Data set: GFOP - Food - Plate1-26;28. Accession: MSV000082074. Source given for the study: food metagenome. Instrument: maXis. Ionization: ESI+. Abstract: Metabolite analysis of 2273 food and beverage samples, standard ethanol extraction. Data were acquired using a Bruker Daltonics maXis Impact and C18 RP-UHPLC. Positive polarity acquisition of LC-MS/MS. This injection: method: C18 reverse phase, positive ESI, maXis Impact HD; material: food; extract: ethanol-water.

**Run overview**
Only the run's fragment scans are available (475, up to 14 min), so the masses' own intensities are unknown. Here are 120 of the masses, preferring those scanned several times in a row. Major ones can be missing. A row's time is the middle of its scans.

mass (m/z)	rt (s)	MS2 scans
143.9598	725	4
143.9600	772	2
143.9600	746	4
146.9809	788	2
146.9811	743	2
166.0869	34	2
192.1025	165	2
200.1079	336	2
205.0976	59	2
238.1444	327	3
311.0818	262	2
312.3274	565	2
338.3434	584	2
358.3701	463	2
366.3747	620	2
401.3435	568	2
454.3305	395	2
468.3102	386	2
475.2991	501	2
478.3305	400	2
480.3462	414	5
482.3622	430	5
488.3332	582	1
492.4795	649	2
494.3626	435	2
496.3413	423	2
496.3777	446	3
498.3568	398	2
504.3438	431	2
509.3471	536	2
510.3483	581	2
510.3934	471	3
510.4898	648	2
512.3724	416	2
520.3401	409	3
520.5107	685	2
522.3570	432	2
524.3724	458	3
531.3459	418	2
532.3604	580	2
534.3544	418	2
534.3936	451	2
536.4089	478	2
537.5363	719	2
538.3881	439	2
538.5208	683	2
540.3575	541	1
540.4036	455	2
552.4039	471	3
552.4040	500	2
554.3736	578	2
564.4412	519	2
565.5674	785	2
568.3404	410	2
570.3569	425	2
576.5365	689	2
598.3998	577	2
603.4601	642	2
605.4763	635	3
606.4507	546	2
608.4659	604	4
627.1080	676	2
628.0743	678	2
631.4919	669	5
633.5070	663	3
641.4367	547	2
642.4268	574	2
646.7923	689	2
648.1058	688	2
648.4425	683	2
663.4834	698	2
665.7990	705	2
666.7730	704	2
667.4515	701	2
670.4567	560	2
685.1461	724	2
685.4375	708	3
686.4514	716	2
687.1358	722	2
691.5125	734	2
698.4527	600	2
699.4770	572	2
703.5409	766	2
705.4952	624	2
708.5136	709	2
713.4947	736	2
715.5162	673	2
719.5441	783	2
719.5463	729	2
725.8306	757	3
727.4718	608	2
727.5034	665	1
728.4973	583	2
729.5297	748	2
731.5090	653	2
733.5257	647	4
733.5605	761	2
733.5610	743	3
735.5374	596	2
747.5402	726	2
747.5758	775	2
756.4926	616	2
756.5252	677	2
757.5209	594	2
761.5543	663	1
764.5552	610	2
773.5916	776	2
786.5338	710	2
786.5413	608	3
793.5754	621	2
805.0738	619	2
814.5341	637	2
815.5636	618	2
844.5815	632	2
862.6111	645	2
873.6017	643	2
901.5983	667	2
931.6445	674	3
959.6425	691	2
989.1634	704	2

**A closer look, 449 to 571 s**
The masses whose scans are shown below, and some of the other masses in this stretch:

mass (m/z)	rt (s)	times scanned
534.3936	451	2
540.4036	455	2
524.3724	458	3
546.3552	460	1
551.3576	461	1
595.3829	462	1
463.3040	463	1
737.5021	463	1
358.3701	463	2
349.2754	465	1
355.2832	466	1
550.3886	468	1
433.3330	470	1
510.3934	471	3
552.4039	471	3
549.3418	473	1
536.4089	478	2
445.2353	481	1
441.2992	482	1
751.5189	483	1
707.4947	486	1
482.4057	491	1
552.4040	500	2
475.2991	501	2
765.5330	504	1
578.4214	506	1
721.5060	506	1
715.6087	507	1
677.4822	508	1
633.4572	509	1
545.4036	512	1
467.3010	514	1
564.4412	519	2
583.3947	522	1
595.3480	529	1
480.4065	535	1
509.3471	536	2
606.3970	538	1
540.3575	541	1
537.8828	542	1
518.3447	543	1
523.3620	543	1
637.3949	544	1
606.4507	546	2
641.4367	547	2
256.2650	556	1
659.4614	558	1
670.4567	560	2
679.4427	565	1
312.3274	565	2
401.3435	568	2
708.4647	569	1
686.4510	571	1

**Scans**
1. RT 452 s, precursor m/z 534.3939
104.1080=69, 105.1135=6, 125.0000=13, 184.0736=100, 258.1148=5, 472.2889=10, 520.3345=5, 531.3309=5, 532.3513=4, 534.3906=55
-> Ranked ion formulas (unconfirmed): C28H57NO6P+, score 0.56. Top candidate: [M+H]+ of C28H56NO6P. If C28H57NO6P+: assigned ions: 184.0736 C5H15NO4P+, 125.0000 C2H6O4P+, 104.1080 C5H14NO+. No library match.

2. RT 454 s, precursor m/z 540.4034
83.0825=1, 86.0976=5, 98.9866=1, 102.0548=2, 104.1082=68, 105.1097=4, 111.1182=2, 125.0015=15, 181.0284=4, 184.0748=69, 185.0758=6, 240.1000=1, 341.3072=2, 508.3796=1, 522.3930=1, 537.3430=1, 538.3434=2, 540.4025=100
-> Ion formula C27H59NO7P+; adduct and structure open. Confidence 1.00. Likely class: Glycerophospholipids.
Annotated peaks:
- 86.0976 = C5H12N+
- 104.1082 = C5H14NO+
- 125.0015 = C2H6O4P+
- 184.0748 = C5H15NO4P+
- 540.4025 = C27H59NO7P+ (precursor)

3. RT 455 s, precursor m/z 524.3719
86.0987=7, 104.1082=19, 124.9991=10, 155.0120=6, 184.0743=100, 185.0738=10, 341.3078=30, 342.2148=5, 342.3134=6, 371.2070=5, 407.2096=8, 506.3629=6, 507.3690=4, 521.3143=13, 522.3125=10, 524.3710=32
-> [M+H]+ of LPC 18:0, C26H54NO7P (rule-based lipid annotation).
Annotated peaks:
- 104.1082 = C5H14NO+
- 155.0120 = C3H8O5P+
- 184.0743 = C5H15NO4P+
- 341.3078 = C21H41O3+
- 506.3629 = C26H53NO6P+ loss of H2O
- 524.3710 = C26H55NO7P+ (precursor)

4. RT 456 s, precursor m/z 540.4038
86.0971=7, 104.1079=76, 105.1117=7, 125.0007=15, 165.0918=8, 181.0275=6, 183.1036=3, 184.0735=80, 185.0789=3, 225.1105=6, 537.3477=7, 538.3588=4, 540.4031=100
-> C27H59NO7P+; most likely C27H58NO7P as [M+H]+. No structure assigned. Confidence 0.97. Likely class: Glycerophospholipids.
Annotated peaks:
- 86.0971 = C5H12N+
- 104.1079 = C5H14NO+
- 125.0007 = C2H6O4P+
- 165.0918 = C10H13O2+
- 181.0275 = C5H10O5P+
- 183.1036 = C10H15O3+
- 184.0735 = C5H15NO4P+
- 540.4031 = C27H59NO7P+ (precursor)
Structure candidates for C27H58NO7P [M+H]+, most likely first:
- CCCCCCCCCCCCCCCCC(COCC(O)COP(=O)([O-])OCC[N+](C)(C)C)OC (in silico): 0.12
- CCCCCCCCCCCCCCCCCC(O)COCC(O)COP(=O)([O-])OCC[N+](C)(C)C (in silico): 0.04
- not listed: 0.84

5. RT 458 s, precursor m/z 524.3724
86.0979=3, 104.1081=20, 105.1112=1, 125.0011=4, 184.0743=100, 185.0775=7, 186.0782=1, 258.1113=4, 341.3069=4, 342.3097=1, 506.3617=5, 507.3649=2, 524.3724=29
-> Lipid: LPC 18:0 (C26H54NO7P, [M+H]+).
Annotated peaks:
- 104.1081 = C5H14NO+
- 125.0011 = C2H6O4P+
- 184.0743 = C5H15NO4P+
- 258.1113 = C8H21NO6P+
- 341.3069 = C21H41O3+
- 506.3617 = C26H53NO6P+ loss of H2O
- 524.3724 = C26H55NO7P+ (precursor)

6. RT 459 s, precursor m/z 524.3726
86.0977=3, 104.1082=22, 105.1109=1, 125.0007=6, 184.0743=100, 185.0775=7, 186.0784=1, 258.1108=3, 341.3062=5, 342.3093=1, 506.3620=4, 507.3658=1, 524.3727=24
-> LPC 18:0, C26H54NO7P, [M+H]+; lysophosphatidylcholine by its class-specific fragments.
Annotated peaks:
- 104.1082 = C5H14NO+
- 125.0007 = C2H6O4P+
- 184.0743 = C5H15NO4P+
- 341.3062 = C21H41O3+
- 506.3620 = C26H53NO6P+ loss of H2O
- 524.3727 = C26H55NO7P+ (precursor)

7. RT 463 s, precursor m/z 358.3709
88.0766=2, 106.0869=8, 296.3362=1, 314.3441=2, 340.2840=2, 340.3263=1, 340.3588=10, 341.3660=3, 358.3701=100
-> Ion formula C22H48NO2+; adduct and structure open. Confidence 1.00.
Annotated peaks:
- 314.3441 = C20H44NO+ loss of C2H4O
- 340.3588 = C22H46NO+ loss of H2O
- 358.3701 = C22H48NO2+ (precursor)

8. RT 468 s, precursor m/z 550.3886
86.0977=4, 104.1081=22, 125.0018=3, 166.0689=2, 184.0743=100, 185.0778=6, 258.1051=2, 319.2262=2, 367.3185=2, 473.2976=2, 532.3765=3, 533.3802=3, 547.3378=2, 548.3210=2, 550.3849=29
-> lysophosphatidylcholine; LPC 20:1; C28H56NO7P; [M+H]+.
Annotated peaks:
- 86.0977 = C5H12N+
- 104.1081 = C5H14NO+
- 184.0743 = C5H15NO4P+
- 550.3849 = C28H57NO7P+ (precursor)

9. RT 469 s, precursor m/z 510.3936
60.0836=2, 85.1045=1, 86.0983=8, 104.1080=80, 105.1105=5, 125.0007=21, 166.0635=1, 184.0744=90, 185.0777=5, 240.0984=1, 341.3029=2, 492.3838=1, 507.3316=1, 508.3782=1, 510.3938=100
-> LPC O-18:0, C26H56NO6P, [M+H]+ (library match). Compound class: ether lysophosphatidylcholine.
Annotated peaks:
- 104.1080 = C5H14NO+
- 125.0007 = C2H6O4P+
- 184.0744 = C5H15NO4P+
- 492.3838 = C26H55NO5P+ loss of H2O
- 510.3938 = C26H57NO6P+ (precursor)

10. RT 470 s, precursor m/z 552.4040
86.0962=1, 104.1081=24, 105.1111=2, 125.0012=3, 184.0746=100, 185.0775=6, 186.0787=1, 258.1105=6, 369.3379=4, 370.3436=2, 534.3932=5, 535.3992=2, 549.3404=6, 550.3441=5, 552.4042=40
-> Fragments are those of a lysophosphatidylcholine. Mass fits LPC 20:0, C28H58NO7P, as [M+H]+.
Annotated peaks:
- 104.1081 = C5H14NO+
- 184.0746 = C5H15NO4P+
- 258.1105 = C8H21NO6P+
- 534.3932 = C28H57NO6P+ loss of H2O
- 552.4042 = C28H59NO7P+ (precursor)

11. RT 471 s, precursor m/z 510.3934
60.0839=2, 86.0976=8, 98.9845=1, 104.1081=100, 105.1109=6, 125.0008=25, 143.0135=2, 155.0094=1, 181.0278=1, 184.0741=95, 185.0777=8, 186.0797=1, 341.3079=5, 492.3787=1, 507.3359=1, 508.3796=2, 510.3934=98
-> Lipid LPC O-18:0 (C26H56NO6P, [M+H]+), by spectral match. Branching and the place of the chain on the backbone are not determined. (ether lysophosphatidylcholine).
Annotated peaks:
- 86.0976 = C5H12N+
- 104.1081 = C5H14NO+
- 125.0008 = C2H6O4P+
- 184.0741 = C5H15NO4P+
- 510.3934 = C26H57NO6P+ (precursor)

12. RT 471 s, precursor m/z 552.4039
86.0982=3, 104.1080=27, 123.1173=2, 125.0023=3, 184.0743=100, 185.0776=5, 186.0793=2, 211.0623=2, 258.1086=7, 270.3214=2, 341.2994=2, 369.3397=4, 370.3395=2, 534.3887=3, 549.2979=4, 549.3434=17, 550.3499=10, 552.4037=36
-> Lipid: LPC 20:0 (C28H58NO7P, [M+H]+).
Annotated peaks:
- 104.1080 = C5H14NO+
- 184.0743 = C5H15NO4P+
- 369.3397 = C23H45O3+
- 552.4037 = C28H59NO7P+ (precursor)

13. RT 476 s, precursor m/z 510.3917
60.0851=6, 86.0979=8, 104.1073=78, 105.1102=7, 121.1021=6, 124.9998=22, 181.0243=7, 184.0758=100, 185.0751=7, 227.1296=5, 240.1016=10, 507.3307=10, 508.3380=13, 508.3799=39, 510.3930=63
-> Ion formula C26H57NO6P+; adduct and structure open. A better scan would help confirm this.

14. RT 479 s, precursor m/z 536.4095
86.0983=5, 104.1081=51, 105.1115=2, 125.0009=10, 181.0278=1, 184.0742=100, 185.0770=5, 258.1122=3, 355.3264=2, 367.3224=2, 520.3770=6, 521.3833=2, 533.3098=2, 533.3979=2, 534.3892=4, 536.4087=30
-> A weak lead: LPC O-20:1, C28H58NO6P, [M+H]+. Confidence 0.55.
Annotated peaks:
- 104.1081 = C5H14NO+
- 125.0009 = C2H6O4P+
- 184.0742 = C5H15NO4P+
- 520.3770 = C27H55NO6P+ loss of CH4
- 536.4087 = C28H59NO6P+ (precursor)

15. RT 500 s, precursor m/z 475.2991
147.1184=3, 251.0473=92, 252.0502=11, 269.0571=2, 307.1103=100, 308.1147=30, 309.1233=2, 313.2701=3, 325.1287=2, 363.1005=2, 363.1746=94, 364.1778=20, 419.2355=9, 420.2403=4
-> C28H44O4P+; most likely C28H43O4P as [M+H]+. No structure assigned. Confidence 0.90. Likely class: Organic phosphoric acids and derivatives.
Annotated peaks:
- 251.0473 = C12H12O4P+
- 307.1103 = C16H20O4P+
- 363.1746 = C20H28O4P+
- 419.2355 = C24H36O4P+ loss of C4H8

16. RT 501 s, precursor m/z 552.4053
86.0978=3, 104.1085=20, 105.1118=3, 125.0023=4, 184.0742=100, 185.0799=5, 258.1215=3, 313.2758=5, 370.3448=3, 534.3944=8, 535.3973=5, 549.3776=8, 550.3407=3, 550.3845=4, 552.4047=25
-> LPC 20:0, C28H58NO7P, [M+H]+; lysophosphatidylcholine by its class-specific fragments.
Annotated peaks:
- 104.1085 = C5H14NO+
- 184.0742 = C5H15NO4P+
- 313.2758 = C19H37O3+
- 534.3944 = C28H57NO6P+ loss of H2O
- 552.4047 = C28H59NO7P+ (precursor)

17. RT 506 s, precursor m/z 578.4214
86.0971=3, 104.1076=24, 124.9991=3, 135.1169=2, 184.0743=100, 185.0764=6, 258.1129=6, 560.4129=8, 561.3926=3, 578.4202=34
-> [M+H]+ of LPC 22:1, C30H60NO7P (rule-based lipid annotation).
Annotated peaks:
- 104.1076 = C5H14NO+
- 184.0743 = C5H15NO4P+
- 560.4129 = C30H59NO6P+ loss of H2O
- 578.4202 = C30H61NO7P+ (precursor)

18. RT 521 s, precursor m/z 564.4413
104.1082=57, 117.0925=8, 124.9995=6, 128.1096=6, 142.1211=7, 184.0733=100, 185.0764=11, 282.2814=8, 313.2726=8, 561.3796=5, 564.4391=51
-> Ion formula C30H63NO6P+; adduct and structure open.

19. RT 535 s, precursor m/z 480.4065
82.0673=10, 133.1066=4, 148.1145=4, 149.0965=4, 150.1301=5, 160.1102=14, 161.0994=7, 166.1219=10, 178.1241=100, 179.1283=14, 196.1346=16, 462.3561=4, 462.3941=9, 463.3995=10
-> Ion formula C29H54NO4+; adduct and structure open. Confidence 0.93.
Annotated peaks:
- 149.0965 = C10H13O+
- 178.1241 = C11H16NO+
- 196.1346 = C11H18NO2+

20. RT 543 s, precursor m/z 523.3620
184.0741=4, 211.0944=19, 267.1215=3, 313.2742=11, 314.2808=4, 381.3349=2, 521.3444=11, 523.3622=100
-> Best ion formula, uncertain: C28H52NaO7+. Confidence 0.52.
Annotated peaks:
- 211.0944 = C9H16NaO4+
- 267.1215 = C12H20NaO5+
- 313.2742 = C19H37O3+
- 381.3349 = C22H46NaO3+
- 523.3622 = C28H52NaO7+ (precursor)

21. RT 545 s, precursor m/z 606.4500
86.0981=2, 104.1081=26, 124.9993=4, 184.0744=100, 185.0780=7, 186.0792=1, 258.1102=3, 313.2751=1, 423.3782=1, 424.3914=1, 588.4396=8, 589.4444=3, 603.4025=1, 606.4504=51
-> Lipid: LPC 24:1 (C32H64NO7P, [M+H]+).
Annotated peaks:
- 104.1081 = C5H14NO+
- 184.0744 = C5H15NO4P+
- 588.4396 = C32H63NO6P+ loss of H2O
- 606.4504 = C32H65NO7P+ (precursor)

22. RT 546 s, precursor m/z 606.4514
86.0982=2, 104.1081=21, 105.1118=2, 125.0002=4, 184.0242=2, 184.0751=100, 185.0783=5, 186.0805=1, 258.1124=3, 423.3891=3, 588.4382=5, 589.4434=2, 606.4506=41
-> lysophosphatidylcholine; LPC 24:1; C32H64NO7P; [M+H]+.
Annotated peaks:
- 104.1081 = C5H14NO+
- 184.0751 = C5H15NO4P+
- 606.4506 = C32H65NO7P+ (precursor)

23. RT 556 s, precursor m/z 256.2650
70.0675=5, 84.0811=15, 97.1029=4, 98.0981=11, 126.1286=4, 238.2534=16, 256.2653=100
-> C16H34NO+; most likely C16H33NO as [M+H]+. No structure assigned. Confidence 0.95.
Annotated peaks:
- 84.0811 = C5H10N+
- 126.1286 = C8H16N+
- 238.2534 = C16H32N+ loss of H2O
- 256.2653 = C16H34NO+ (precursor)

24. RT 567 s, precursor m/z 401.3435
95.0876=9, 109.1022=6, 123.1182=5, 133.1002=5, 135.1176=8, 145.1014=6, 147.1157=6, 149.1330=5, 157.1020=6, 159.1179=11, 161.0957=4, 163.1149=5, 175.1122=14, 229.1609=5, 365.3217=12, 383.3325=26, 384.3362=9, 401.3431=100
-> C27H45O2+; most likely C27H44O2 as [M+H]+. No structure assigned. Confidence 0.94. Likely class: Steroids and steroid derivatives.
Annotated peaks:
- 109.1022 = C8H13+
- 123.1182 = C9H15+
- 135.1176 = C10H15+
- 145.1014 = C11H13+
- 149.1330 = C11H17+
- 157.1020 = C12H13+
- 159.1179 = C12H15+
- 175.1122 = C12H15O+
- 229.1609 = C16H21O+
- 365.3217 = C27H41+ loss of 2 H2O
- 383.3325 = C27H43O+ loss of H2O
- 401.3431 = C27H45O2+ (precursor)

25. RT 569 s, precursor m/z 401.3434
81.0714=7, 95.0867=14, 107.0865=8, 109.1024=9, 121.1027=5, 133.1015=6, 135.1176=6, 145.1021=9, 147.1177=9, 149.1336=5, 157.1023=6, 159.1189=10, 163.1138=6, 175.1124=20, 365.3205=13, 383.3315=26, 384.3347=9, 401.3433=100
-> C27H45O2+; most likely C27H44O2 as [M+H]+. No structure assigned. Confidence 0.96. Likely class: Steroids and steroid derivatives.
Annotated peaks:
- 95.0867 = C7H11+
- 107.0865 = C8H11+
- 109.1024 = C8H13+
- 121.1027 = C9H13+
- 133.1015 = C10H13+
- 135.1176 = C10H15+
- 145.1021 = C11H13+
- 147.1177 = C11H15+
- 149.1336 = C11H17+
- 157.1023 = C12H13+
- 175.1124 = C12H15O+
- 383.3315 = C27H43O+ loss of H2O
- 401.3433 = C27H45O2+ (precursor)
Structure candidates for C27H44O2 [M+H]+, most likely first:
- 7-Oxocholesterol, CC(C)CCCC(C)C1CCC2C3C(=O)C=C4CC(O)CCC4(C)C3CCC12C: 0.23
- 5alpha-Cholestane-3,6-dione, CC(C)CCCC(C)C1CCC2C3CC(=O)C4CC(=O)CCC4(C)C3CCC12C: 0.11
- cholesta-5,7-dien-3beta,25-diol, CC(CCCC(C)(C)O)C1CCC2C3=CC=C4CC(O)CCC4(C)C3CCC21C: 0.06
- CC(C)CCCC(C)C1CCC2C3C(C=O)=C4CC(O)CCC4(C)C3CCC12C: 0.06
- alfacalcidol, C=C1C(=CC=C2CCCC3(C)C2CCC3C(C)CCCC(C)C)CC(O)CC1O: 0.05
- not listed: 0.49

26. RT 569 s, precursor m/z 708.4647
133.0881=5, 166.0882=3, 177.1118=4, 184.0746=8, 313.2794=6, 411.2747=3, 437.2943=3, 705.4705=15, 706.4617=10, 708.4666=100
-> Formula only (level 4): ion C39H67NO8P+; adduct uncertain.
Annotated peaks:
- 166.0882 = C9H12NO2+
- 184.0746 = C5H15NO4P+
- 313.2794 = C22H35N+•

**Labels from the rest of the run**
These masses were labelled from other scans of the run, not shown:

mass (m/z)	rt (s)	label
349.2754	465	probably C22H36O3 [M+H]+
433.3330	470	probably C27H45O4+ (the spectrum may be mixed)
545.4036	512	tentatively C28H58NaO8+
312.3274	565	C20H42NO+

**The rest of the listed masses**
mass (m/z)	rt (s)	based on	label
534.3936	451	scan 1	unknown
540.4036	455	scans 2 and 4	probably C27H58NO7P [M+H]+
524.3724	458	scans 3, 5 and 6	LPC 18:0, C26H54NO7P [M+H]+
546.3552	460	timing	probably [M+Na]+ of the molecule that gives 524.3724 (LPC 18:0)
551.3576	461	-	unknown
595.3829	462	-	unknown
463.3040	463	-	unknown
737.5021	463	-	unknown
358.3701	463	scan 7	C22H48NO2+
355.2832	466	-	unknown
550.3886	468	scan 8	LPC 20:1, C28H56NO7P [M+H]+
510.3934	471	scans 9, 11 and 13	putatively LPC O-18:0, C26H56NO6P [M+H]+
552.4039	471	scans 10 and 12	LPC 20:0, C28H58NO7P [M+H]+
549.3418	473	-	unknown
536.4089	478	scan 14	tentatively LPC O-20:1, C28H58NO6P [M+H]+
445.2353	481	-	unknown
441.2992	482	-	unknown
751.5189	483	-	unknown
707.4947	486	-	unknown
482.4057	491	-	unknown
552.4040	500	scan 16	LPC 20:0, C28H58NO7P [M+H]+
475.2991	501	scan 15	probably C28H43O4P [M+H]+
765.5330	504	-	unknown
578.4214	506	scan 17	LPC 22:1, C30H60NO7P [M+H]+
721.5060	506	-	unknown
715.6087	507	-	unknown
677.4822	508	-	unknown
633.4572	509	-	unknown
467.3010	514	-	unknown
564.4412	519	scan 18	probably C30H63NO6P+
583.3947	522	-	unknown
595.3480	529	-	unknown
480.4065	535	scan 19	C29H54NO4+
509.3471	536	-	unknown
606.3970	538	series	likely an ethoxylated polymer, one of a series with steps of C2H4O
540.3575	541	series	likely an ethoxylated polymer, one of a series with steps of C2H4O
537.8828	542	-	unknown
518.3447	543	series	likely an ethoxylated polymer, one of a series with steps of C2H4O
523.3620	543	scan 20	tentatively C28H52NaO7+
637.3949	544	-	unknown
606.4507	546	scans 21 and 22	LPC 24:1, C32H64NO7P [M+H]+
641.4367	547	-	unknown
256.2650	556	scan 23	probably C16H33NO [M+H]+
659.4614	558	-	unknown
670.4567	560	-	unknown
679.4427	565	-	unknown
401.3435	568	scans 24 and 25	probably C27H44O2 [M+H]+
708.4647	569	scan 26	C39H67NO8P+
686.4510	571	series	likely an ethoxylated polymer, one of a series with steps of C2H4O

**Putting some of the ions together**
- At 458 s, 2 masses probably come from one molecule, LPC 18:0 (C26H54NO7P): 524.3724 [M+H]+ and 546.3552 [M+Na]+.